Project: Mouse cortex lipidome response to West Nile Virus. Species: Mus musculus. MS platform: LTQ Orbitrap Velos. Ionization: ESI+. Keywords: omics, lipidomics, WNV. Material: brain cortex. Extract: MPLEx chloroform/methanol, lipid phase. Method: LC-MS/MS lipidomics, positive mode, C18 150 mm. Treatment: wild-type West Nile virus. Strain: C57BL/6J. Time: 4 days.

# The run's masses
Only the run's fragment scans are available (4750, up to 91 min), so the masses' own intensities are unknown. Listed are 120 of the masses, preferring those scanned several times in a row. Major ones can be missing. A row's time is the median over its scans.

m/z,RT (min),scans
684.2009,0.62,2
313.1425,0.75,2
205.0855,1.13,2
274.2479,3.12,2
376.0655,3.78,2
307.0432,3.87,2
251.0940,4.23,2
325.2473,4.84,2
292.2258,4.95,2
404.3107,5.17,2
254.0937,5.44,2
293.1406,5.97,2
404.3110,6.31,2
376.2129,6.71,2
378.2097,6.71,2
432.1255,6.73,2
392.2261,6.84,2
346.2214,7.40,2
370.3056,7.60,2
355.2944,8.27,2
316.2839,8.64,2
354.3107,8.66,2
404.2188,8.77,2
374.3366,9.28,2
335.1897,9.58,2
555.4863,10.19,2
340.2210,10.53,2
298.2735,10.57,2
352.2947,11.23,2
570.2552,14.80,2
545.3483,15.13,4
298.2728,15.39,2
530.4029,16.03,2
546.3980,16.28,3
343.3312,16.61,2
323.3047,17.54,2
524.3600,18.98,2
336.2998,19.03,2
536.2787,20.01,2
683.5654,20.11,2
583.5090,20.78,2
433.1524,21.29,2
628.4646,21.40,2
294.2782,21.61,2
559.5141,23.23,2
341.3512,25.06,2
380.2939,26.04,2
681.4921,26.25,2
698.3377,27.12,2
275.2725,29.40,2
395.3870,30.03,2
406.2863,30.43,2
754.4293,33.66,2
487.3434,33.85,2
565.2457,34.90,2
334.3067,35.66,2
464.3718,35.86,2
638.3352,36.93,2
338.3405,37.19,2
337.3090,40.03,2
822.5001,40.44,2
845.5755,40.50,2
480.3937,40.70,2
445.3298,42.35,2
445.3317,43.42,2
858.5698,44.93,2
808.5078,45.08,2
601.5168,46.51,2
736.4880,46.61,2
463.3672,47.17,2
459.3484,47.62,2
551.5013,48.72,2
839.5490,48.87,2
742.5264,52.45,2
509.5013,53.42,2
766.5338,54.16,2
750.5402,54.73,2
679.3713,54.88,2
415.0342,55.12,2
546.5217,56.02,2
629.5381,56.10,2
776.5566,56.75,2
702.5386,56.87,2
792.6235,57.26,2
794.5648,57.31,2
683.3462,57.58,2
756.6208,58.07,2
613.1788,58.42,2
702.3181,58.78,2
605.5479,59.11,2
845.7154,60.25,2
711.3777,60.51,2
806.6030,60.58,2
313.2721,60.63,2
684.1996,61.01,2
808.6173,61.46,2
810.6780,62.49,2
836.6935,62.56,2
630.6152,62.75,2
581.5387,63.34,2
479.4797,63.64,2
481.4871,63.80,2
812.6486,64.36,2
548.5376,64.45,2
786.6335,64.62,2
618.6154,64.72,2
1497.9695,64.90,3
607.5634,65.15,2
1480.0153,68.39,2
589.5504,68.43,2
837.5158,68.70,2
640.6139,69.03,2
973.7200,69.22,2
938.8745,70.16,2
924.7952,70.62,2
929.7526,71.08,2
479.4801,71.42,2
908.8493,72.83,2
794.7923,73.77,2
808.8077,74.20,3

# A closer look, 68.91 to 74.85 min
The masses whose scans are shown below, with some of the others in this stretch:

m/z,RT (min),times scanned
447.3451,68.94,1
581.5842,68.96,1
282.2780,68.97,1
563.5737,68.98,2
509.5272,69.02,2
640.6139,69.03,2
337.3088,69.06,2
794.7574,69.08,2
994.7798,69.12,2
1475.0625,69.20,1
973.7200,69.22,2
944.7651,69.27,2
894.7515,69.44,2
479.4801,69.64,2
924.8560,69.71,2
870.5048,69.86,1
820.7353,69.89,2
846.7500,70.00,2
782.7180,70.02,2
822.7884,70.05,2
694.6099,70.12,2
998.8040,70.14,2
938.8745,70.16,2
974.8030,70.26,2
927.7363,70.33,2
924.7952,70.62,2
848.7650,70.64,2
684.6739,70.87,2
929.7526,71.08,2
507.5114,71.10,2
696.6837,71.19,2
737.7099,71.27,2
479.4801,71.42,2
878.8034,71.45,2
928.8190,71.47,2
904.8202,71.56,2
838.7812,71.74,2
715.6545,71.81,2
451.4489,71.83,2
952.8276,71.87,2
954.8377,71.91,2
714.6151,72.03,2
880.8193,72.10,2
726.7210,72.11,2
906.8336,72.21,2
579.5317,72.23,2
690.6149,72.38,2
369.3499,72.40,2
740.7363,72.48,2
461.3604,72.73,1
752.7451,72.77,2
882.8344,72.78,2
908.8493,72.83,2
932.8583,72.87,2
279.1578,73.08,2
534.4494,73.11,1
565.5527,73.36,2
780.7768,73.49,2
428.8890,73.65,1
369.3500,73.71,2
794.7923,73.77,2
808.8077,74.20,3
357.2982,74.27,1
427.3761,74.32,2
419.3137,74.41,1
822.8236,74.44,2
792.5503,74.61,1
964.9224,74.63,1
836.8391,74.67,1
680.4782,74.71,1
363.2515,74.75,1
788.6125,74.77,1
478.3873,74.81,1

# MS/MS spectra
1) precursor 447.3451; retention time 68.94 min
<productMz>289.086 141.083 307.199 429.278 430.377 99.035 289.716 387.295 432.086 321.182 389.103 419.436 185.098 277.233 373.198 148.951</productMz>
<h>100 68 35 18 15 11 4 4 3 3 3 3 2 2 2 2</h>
Best ion formula, uncertain: C28H47O4+. A better scan would help confirm this. Much of the strong signal is not assigned to this ion.

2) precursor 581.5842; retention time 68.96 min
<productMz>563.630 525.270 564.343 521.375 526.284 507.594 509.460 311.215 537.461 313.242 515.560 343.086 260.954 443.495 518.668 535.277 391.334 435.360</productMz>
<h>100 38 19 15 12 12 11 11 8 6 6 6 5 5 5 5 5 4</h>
Best ion formula, uncertain: C38H77O3+. A better scan would help confirm this.

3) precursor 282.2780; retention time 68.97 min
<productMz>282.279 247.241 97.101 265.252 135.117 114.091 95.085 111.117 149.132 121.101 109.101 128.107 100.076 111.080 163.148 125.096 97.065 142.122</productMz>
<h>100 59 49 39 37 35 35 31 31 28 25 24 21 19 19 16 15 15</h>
A weak lead: FA 18:1 amide, C18H35NO, [M+H]+. Confidence 0.53.
Peak assignments: 282.279 C18H36NO+ (precursor); 265.252 C18H33O+ (NH3 lost); 247.241 C18H31+ (H2O + NH3 lost); 149.132 C11H17+; 142.122 C8H16NO+; 135.117 C10H15+; 128.107 C7H14NO+; 125.096 C8H13O+; 121.101 C9H13+; 114.091 C6H12NO+; 111.117 C8H15+; 111.080 C7H11O+; 109.101 C8H13+; 100.076 C5H10NO+; 97.101 C7H13+; 97.065 C6H9O+; 95.085 C7H11+

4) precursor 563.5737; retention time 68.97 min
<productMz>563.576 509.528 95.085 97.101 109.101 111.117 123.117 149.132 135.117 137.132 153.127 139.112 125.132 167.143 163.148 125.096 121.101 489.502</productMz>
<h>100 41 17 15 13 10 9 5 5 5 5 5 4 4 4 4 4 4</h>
Best ion formula, uncertain: C38H75O2+. This ion alone may not settle the call. Confidence 0.70.
Peak assignments: 563.576 C38H75O2+ (precursor); 509.528 C34H69O2+ (C4H6 lost); 489.502 C34H65O+ (C4H10O lost); 167.143 C11H19O+; 163.148 C12H19+; 153.127 C10H17O+; 149.132 C11H17+; 139.112 C9H15O+; 137.132 C10H17+; 135.117 C10H15+; 125.132 C9H17+; 125.096 C8H13O+; 123.117 C9H15+; 121.101 C9H13+; 111.117 C8H15+; 109.101 C8H13+; 97.101 C7H13+; 95.085 C7H11+

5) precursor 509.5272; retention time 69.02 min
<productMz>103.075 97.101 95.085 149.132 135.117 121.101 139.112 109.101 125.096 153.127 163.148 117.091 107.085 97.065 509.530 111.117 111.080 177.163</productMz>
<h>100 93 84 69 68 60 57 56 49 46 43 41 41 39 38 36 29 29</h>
Tentatively Methyl Tritriacontanoate, CCCCCCCCCCCCCCCCCCCCCCCCCCCCCCCCC(=O)OC or a related isomer (C34H68O2, [M+H]+). Confidence 0.51.
Chance of each structure for C34H68O2 [M+H]+: 0.14 Methyl Tritriacontanoate, CCCCCCCCCCCCCCCCCCCCCCCCCCCCCCCCC(=O)OC; 0.08 decyl tetracosanoate, CCCCCCCCCCCCCCCCCCCCCCCC(=O)OCCCCCCCCCC; 0.06 octyl hexacosanoate, CCCCCCCCCCCCCCCCCCCCCCCCCC(=O)OCCCCCCCC; 0.72 other
Peak assignments: 509.530 C34H69O2+ (precursor); 177.163 C13H21+; 163.148 C12H19+; 153.127 C10H17O+; 149.132 C11H17+; 139.112 C9H15O+; 135.117 C10H15+; 125.096 C8H13O+; 121.101 C9H13+; 117.091 C6H13O2+; 111.117 C8H15+; 111.080 C7H11O+; 109.101 C8H13+; 107.085 C8H11+; 103.075 C5H11O2+; 97.101 C7H13+; 97.065 C6H9O+; 95.085 C7H11+

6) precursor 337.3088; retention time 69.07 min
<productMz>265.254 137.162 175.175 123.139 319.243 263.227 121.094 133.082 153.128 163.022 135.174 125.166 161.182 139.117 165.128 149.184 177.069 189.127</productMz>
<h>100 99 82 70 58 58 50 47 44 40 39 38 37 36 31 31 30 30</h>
Ion formula C22H41O2+; adduct and structure open. A better scan would help confirm this. Much of the strong signal is not assigned to this ion.

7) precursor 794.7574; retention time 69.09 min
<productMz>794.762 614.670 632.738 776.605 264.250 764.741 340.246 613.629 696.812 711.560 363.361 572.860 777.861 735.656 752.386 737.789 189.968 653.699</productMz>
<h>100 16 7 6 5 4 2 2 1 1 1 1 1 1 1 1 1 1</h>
Best ion formula, uncertain: C50H100NO5+. A better scan would help confirm this.

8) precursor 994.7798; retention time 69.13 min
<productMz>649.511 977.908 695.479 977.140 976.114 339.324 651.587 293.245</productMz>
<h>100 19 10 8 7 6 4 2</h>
Ion formula C65H104NO6+; adduct and structure open.

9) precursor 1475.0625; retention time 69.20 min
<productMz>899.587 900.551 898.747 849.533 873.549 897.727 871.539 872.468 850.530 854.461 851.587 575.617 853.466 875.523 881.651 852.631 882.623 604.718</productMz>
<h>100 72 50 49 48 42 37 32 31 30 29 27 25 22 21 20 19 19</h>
Best ion formula, uncertain: C81H154NO17P2+. A better scan would help confirm this. Much of the strong signal is not assigned to this ion.

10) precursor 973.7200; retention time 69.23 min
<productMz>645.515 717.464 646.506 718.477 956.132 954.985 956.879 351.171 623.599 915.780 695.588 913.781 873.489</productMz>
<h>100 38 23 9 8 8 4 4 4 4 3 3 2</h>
Best ion formula, uncertain: C63H98NaO6+. A better scan would help confirm this.

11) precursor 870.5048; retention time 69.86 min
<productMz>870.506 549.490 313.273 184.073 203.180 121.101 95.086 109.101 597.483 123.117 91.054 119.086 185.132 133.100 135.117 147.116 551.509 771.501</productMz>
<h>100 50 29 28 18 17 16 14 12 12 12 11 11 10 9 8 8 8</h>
Fragments with one fitting formula: 147.116 C11H15+, 135.117 C10H15+, 133.100 C10H13+, 123.117 C9H15+, 121.101 C9H13+, 119.086 C9H11+, 109.101 C8H13+, 95.086 C7H11+, 91.054 C7H7+. Possible markers: 91.054 (benzyl or tropylium).

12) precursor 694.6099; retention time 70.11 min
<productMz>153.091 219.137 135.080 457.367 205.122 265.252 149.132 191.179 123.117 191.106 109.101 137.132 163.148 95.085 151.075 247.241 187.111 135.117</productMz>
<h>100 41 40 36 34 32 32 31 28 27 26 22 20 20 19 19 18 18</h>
Ion C46H80NO3+, likely [M+NH4]+ of C46H76O3; structure open. Confidence 0.93.
Chance of each structure for C46H76O3 [M+NH4]+: 0.11 CCCCCCCCCCCCCCCCCC(=O)Oc1cc2c(c(C)c1C)OC(C)(CCC=C(C)CCC=C(C)CCC=C(C)C)CC2 (in silico); 0.89 other
Peak assignments: 457.367 C30H49O3+; 265.252 C18H33O+; 247.241 C18H31+; 219.137 C14H19O2+; 205.122 C13H17O2+; 191.179 C14H23+; 191.106 C12H15O2+; 187.111 C13H15O+; 163.148 C12H19+; 153.091 C9H13O2+; 151.075 C9H11O2+; 149.132 C11H17+; 137.132 C10H17+; 135.117 C10H15+; 135.080 C9H11O+; 123.117 C9H15+; 109.101 C8H13+; 95.085 C7H11+

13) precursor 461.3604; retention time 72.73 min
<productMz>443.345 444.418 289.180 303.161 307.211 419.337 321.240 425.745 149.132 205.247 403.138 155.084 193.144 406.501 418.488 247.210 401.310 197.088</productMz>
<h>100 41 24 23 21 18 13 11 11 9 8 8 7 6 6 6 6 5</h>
Best ion formula, uncertain: C29H49O4+.

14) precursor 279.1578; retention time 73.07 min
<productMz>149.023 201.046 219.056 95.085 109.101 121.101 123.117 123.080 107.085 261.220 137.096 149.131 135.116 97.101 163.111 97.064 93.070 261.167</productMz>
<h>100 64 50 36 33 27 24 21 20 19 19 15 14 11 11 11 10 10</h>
Ion C16H23O4+, likely [M+H]+ of C16H22O4; structure open. Confidence 0.97.
Peak assignments: 163.111 C11H15O+; 149.131 C11H17+; 149.023 C8H5O3+; 137.096 C9H13O+; 135.116 C10H15+; 123.117 C9H15+; 123.080 C8H11O+; 121.101 C9H13+; 109.101 C8H13+; 107.085 C8H11+; 97.101 C7H13+; 97.064 C6H9O+; 95.085 C7H11+; 93.070 C7H9+

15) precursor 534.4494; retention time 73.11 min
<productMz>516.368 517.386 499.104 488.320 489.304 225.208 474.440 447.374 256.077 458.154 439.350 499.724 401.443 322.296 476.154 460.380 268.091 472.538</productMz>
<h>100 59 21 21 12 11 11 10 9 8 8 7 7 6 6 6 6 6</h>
Best ion formula, uncertain: C33H60NO4+. Much of the strong signal is not assigned to this ion.

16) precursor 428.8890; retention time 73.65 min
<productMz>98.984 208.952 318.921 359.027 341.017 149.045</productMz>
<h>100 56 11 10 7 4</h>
Likely Tris(1,3-dichloro-2-propyl) phosphate, O=P(OC(CCl)CCl)(OC(CCl)CCl)OC(CCl)CCl or a close isomer (C9H15Cl6O4P, [M+H]+). Confidence 0.77.
Chance of each structure for C9H15Cl6O4P [M+H]+: 0.40 Tris(1,3-dichloro-2-propyl) phosphate, O=P(OC(CCl)CCl)(OC(CCl)CCl)OC(CCl)CCl; 0.60 other
Peak assignments: 208.952 C3H8Cl2O4P+

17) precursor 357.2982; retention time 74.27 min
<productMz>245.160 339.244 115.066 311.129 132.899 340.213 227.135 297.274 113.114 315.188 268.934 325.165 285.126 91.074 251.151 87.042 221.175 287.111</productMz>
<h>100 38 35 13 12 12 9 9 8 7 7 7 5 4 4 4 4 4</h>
Best ion formula, uncertain: C21H41O4+. A better scan would help confirm this. Much of the strong signal is not assigned to this ion.

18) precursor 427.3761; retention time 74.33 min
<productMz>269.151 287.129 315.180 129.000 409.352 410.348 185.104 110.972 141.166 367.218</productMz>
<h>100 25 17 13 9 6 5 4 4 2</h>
Ion formula C26H51O4+; adduct and structure open. A better scan would help confirm this. Much of the strong signal is not assigned to this ion.

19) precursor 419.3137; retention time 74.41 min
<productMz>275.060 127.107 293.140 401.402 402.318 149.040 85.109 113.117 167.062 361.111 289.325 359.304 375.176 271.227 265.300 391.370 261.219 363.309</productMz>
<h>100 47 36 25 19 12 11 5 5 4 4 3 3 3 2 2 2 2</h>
Best ion formula, uncertain: C26H43O4+. Much of the strong signal is not assigned to this ion.

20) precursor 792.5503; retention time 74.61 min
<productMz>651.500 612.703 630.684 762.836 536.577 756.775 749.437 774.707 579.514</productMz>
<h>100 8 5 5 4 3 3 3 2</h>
Best ion formula, uncertain: C45H79NO8P+. A better scan would help confirm this. Confidence 0.70.
Peak assignments: 651.500 C42H67O5+

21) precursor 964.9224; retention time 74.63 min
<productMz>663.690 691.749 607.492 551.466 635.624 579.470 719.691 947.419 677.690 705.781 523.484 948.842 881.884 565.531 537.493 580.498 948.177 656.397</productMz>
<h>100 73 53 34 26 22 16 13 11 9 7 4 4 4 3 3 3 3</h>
Best ion formula, uncertain: C61H122NO6+.

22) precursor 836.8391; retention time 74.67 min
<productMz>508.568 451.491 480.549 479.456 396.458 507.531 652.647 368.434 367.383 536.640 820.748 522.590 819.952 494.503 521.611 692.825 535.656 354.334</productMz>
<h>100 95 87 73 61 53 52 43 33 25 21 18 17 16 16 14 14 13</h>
Best ion formula, uncertain: C54H110NO4+. A better scan would help confirm this.

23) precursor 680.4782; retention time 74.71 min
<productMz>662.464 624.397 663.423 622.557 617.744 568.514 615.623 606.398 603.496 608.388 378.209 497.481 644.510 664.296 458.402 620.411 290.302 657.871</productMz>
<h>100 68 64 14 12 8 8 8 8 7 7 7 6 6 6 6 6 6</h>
Best ion formula, uncertain: C42H67NO4P+. This ion alone may not settle the call.

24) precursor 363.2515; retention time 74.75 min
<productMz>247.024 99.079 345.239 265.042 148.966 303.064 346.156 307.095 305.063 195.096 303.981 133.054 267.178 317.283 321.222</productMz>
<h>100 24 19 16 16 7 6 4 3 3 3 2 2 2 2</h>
Best ion formula, uncertain: C22H35O4+. Much of the strong signal is not assigned to this ion.

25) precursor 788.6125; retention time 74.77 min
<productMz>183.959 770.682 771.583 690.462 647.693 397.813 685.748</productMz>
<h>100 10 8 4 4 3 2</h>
Best ion formula, uncertain: C44H87NO8P+. A better scan would help confirm this.

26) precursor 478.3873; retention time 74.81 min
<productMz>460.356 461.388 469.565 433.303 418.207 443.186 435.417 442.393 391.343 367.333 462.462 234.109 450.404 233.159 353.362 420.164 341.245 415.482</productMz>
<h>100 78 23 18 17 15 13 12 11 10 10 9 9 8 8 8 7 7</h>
Best ion formula, uncertain: C29H52NO4+. Confidence 0.80.
Peak assignments: 461.388 C29H51NO3+•; 460.356 C29H48O4+•; 391.343 C25H45NO2+•

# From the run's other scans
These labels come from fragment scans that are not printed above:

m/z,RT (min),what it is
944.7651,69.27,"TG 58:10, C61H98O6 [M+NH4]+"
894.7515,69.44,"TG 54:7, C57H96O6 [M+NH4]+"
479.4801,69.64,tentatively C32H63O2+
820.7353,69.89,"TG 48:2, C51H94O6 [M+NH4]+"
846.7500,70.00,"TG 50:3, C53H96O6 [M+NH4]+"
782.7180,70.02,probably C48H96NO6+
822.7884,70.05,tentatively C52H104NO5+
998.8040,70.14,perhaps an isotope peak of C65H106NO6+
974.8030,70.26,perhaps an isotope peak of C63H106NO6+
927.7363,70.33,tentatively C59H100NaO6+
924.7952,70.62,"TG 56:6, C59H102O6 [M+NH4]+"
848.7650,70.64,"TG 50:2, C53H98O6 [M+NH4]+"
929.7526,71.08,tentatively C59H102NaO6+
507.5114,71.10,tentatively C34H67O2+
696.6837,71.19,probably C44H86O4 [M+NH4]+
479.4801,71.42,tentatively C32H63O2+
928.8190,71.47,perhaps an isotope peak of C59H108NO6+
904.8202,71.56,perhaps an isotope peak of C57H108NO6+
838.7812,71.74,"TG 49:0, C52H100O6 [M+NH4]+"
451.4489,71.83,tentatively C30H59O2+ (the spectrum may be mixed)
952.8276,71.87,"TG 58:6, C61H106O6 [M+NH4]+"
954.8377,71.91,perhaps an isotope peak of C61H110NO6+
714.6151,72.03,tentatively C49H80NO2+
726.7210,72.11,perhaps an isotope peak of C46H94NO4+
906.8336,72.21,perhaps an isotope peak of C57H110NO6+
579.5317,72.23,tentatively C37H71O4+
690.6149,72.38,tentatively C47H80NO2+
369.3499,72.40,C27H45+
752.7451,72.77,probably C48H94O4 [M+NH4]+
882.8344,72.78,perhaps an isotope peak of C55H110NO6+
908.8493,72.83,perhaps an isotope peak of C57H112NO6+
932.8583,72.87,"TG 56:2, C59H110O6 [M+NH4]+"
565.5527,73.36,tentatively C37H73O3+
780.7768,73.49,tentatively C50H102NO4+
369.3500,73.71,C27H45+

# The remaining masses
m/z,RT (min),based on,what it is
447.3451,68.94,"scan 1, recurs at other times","tentatively C28H47O4+ (the spectrum may be mixed) (perhaps background, or a peak's tail)"
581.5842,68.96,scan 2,tentatively C38H77O3+
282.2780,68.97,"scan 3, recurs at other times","tentatively FA 18:1 amide, C18H35NO [M+H]+, usually a lab contaminant (perhaps background, or a peak's tail)"
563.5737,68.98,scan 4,tentatively C38H75O2+
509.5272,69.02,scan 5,"tentatively Methyl Tritriacontanoate or an isomer, C34H68O2 [M+H]+"
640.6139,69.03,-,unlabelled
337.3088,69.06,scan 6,probably C22H41O2+ (the spectrum may be mixed)
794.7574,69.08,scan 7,tentatively C50H100NO5+
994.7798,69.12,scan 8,probably C65H104NO6+
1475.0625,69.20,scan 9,tentatively C81H154NO17P2+ (the spectrum may be mixed)
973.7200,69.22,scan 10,tentatively C63H98NaO6+
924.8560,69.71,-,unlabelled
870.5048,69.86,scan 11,unlabelled
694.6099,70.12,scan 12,probably C46H76O3 [M+NH4]+
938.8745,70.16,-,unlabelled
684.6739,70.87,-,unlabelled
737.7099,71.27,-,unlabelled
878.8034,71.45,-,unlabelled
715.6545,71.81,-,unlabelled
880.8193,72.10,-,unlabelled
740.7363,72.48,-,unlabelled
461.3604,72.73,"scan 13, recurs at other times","tentatively C29H49O4+ (perhaps background, or a peak's tail)"
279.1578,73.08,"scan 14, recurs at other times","probably C16H22O4 [M+H]+ (perhaps background, or a peak's tail)"
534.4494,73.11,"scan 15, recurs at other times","tentatively C33H60NO4+ (the spectrum may be mixed) (perhaps background, or a peak's tail)"
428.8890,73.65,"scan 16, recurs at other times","likely Tris(1,3-dichloro-2-propyl) phosphate or an isomer, C9H15Cl6O4P [M+H]+, usually a lab contaminant (perhaps background, or a peak's tail)"
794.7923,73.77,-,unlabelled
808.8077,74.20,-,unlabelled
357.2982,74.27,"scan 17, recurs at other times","tentatively C21H41O4+ (the spectrum may be mixed) (perhaps background, or a peak's tail)"
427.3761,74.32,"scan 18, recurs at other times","probably C26H51O4+ (the spectrum may be mixed) (perhaps background, or a peak's tail)"
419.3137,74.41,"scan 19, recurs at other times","tentatively C26H43O4+ (the spectrum may be mixed) (perhaps background, or a peak's tail)"
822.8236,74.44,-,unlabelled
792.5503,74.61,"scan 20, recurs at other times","tentatively C45H79NO8P+ (perhaps background, or a peak's tail)"
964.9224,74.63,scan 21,tentatively C61H122NO6+
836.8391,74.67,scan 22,tentatively C54H110NO4+
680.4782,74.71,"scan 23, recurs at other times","tentatively C42H67NO4P+ (perhaps background, or a peak's tail)"
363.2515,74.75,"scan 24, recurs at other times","tentatively C22H35O4+ (the spectrum may be mixed) (perhaps background, or a peak's tail)"
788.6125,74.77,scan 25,tentatively C44H87NO8P+
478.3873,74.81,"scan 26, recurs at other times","tentatively C29H52NO4+ (perhaps background, or a peak's tail)"